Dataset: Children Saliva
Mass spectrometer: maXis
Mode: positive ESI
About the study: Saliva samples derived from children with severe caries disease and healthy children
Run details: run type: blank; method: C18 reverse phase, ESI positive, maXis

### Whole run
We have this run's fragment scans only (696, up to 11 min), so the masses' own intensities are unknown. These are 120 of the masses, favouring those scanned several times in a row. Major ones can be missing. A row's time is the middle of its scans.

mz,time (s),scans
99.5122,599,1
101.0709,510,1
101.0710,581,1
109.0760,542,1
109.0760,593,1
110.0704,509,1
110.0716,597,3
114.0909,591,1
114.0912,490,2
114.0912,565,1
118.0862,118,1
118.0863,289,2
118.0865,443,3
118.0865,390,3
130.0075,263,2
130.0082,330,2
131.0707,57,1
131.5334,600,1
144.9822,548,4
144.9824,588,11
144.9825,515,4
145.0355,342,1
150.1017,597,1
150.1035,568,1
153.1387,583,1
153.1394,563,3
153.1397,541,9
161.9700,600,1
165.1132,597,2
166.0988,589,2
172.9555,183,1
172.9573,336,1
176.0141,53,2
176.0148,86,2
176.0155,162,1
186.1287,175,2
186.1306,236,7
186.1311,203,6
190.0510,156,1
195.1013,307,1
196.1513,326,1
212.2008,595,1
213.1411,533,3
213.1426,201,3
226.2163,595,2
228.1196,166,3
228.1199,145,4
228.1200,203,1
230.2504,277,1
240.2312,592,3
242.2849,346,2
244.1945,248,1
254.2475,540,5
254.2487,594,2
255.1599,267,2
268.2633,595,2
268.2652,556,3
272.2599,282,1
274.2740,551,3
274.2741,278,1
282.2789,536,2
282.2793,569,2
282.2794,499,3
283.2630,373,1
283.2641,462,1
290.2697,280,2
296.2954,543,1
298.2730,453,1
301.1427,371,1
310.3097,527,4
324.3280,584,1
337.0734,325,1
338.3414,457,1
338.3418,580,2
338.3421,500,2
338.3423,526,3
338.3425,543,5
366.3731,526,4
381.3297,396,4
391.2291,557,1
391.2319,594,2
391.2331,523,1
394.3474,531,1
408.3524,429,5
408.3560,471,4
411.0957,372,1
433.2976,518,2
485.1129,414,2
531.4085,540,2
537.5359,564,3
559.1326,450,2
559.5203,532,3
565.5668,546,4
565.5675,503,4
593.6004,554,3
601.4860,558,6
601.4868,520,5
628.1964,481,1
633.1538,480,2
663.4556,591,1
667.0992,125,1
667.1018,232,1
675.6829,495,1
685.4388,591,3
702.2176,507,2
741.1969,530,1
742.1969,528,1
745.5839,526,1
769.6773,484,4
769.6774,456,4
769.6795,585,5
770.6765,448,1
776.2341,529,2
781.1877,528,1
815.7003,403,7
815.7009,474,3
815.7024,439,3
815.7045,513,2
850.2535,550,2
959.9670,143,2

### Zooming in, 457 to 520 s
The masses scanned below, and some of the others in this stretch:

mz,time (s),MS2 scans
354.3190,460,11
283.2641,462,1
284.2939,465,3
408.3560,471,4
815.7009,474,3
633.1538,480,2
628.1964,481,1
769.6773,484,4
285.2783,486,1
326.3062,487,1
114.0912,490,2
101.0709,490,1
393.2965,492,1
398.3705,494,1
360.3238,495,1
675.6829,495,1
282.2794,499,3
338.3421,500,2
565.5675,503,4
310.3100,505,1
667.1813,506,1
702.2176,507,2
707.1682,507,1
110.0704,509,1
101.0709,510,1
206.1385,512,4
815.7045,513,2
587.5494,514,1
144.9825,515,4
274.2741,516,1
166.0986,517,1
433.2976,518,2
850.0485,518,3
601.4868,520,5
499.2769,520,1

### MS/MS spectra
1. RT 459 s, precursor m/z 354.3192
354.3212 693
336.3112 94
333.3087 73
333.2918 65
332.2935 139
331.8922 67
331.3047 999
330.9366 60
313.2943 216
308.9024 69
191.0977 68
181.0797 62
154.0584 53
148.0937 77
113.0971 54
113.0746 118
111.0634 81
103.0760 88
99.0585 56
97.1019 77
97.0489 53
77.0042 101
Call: Fragments with one fitting formula: 113.0971 C7H13O+, 103.0760 C5H11O2+, 97.1019 C7H13+. No confident formula. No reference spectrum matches.

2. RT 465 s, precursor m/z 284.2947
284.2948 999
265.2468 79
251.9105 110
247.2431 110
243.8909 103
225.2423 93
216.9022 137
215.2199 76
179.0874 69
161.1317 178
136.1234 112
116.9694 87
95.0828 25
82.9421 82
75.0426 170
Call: Tentative composition C18H38NO+.

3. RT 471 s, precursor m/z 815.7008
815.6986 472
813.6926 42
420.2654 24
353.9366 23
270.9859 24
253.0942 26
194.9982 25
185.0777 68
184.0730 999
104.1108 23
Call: SM 42:1;O2, C47H95N2O6P, [M+H]+; sphingomyelin by its class-specific fragments. Only the total of carbons and double bonds is known.
Assigned peaks:
  815.6986 precursor
  184.0730 C5H15NO4P+

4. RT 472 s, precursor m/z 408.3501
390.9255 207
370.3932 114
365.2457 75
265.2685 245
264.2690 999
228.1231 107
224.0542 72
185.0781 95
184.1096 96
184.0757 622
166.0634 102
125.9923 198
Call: Formula candidates: C25H46NO3+, score 0.36. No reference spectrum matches.

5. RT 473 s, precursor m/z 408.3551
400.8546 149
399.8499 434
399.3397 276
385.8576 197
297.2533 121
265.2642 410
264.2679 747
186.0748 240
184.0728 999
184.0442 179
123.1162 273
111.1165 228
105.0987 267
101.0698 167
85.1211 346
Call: Fragments with one fitting formula: 123.1162 C9H15+, 111.1165 C8H15+, 101.0698 C4H9N2O+. No confident formula. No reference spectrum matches.

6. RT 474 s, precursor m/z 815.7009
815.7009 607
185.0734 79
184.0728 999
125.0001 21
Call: Level 3: SM 42:1;O2 | C47H95N2O6P | [M+H]+.
Assigned peaks:
  815.7009 precursor
  184.0728 C5H15NO4P+

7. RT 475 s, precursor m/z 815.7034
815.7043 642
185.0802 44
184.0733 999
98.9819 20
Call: Level 3: SM 42:1;O2 | C47H95N2O6P | [M+H]+.
Assigned peaks:
  815.7043 precursor
  184.0733 C5H15NO4P+

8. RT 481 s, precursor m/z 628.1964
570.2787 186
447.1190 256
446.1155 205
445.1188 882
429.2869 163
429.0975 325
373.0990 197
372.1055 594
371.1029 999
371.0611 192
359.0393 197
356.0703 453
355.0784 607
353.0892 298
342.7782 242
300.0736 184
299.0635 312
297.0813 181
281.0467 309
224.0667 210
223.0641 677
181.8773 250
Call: Reads as siloxane background ion. A better scan would help confirm this. (p = 0.93)

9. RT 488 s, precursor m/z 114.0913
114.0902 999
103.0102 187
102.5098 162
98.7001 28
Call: Tentative composition C6H12NO+. Possibly formed in the source.

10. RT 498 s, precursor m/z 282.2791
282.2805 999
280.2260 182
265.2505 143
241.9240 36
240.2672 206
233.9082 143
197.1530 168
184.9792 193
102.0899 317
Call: Tentative composition C18H36NO+. A better scan would help confirm this.

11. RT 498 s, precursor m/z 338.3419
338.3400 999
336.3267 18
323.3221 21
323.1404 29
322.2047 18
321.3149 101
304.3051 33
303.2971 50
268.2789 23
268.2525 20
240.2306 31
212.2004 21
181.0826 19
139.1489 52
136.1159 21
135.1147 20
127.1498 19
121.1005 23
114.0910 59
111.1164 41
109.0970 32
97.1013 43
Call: A weak lead: FA 22:1 amide, C22H43NO, [M+H]+.

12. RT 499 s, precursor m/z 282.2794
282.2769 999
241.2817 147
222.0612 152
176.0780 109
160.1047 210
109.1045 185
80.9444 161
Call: Tentative composition C18H36NO+.

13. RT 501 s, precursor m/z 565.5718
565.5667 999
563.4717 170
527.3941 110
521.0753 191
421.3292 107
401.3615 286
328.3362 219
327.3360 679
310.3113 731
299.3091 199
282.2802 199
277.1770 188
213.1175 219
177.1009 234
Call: The ion is C36H73N2O2+. A better scan would help confirm this.

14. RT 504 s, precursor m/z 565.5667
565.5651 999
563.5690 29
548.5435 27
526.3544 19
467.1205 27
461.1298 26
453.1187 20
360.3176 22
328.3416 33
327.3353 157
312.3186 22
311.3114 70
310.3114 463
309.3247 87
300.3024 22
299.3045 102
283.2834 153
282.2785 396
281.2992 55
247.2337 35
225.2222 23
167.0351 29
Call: [M+H]+ of C36H72N2O2; probably N-[2-(hexadecanoylamino)ethyl]octadecanamide, CCCCCCCCCCCCCCCCCC(=O)NCCNC(=O)CCCCCCCCCCCCCCC or a near isomer. (p = 0.71).
Assigned peaks:
  565.5651 precursor
  548.5435 C36H70NO2+
  327.3353 C20H43N2O+
  310.3114 C20H40NO+
  309.3247 C20H41N2+
  299.3045 C18H39N2O+
  282.2785 C18H36NO+
  225.2222 C15H29O+

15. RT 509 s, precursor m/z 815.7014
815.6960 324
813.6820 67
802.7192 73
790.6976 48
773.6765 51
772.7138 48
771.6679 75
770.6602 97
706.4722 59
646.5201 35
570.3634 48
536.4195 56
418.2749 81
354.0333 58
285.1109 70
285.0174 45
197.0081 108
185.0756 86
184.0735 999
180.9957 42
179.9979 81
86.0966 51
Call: Fragments are those of a sphingomyelin. Mass fits SM 42:1;O2, C47H95N2O6P, as [M+H]+.
Assigned peaks:
  815.6960 precursor
  773.6765 C46H94O6P+
  771.6679 C45H92N2O5P+
  184.0735 C5H15NO4P+
  86.0966 C5H12N+

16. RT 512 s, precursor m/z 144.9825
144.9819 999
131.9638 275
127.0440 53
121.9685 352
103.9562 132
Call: Reads as iron adduct ion (FeC3H7NO2+). (p = 0.95)

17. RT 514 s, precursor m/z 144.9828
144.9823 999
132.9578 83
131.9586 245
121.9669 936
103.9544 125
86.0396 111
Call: Reads as inorganic or metal-containing ion. (p = 0.80)

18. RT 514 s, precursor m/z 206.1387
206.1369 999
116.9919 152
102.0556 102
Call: Tentative composition C9H20NO4+. A better scan would help confirm this.

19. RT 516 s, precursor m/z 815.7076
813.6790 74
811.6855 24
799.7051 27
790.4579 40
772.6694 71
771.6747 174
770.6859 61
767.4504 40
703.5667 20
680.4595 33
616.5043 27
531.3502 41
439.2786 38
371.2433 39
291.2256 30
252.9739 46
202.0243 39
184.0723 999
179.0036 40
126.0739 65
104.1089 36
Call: Likely the lipid SM 42:1;O2 (C47H95N2O6P, [M+H]+). A better scan would help confirm this. (p = 0.70).
Assigned peaks:
  771.6747 C45H92N2O5P+
  184.0723 C5H15NO4P+

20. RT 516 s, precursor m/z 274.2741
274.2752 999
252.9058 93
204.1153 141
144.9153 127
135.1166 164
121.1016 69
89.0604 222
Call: The ion is C16H36NO2+. (p = 0.95).
Assigned peaks:
  274.2752 precursor
  135.1166 C10H15+
  121.1016 C9H13+

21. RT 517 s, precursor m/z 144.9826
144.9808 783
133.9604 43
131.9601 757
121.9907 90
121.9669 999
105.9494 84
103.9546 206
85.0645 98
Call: Reads as inorganic or metal-containing ion. (p = 0.80)

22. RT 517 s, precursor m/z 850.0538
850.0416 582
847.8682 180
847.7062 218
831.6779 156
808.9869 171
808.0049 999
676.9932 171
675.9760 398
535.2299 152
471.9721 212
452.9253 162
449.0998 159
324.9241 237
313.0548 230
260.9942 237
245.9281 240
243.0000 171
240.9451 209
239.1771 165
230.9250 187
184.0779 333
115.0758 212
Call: Mass differences fit C3H6 to 808.0049. Fragments with one fitting formula: 115.0758 C6H11O2+. No confident formula. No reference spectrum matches.

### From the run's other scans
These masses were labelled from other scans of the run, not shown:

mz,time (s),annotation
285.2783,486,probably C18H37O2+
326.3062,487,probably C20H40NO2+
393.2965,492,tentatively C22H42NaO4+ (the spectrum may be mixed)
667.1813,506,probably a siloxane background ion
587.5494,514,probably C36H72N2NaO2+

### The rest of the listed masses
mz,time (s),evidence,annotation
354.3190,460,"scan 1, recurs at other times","unassigned (perhaps background, or a peak's tail)"
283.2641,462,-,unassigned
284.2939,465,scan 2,tentatively C18H38NO+
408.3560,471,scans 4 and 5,unassigned
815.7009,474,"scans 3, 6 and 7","SM 42:1;O2, C47H95N2O6P [M+H]+"
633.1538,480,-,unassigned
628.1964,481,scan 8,probably a siloxane background ion
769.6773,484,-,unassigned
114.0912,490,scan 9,tentatively C6H12NO+
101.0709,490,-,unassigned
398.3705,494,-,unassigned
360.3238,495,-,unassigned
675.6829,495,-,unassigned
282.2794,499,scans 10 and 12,tentatively C18H36NO+
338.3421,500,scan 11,"tentatively FA 22:1 amide, C22H43NO [M+H]+, usually a lab contaminant"
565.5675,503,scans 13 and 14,"likely N-[2-(hexadecanoylamino)ethyl]octadecanamide or an isomer, C36H72N2O2 [M+H]+, usually a lab contaminant"
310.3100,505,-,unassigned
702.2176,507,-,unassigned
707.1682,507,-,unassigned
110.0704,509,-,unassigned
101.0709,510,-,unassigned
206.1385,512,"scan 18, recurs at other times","tentatively C9H20NO4+ (perhaps background, or a peak's tail)"
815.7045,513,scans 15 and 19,"SM 42:1;O2, C47H95N2O6P [M+H]+"
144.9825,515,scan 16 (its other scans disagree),probably an iron adduct ion
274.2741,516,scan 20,C16H36NO2+
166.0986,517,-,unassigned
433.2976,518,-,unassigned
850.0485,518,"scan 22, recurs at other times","unassigned (perhaps background, or a peak's tail)"
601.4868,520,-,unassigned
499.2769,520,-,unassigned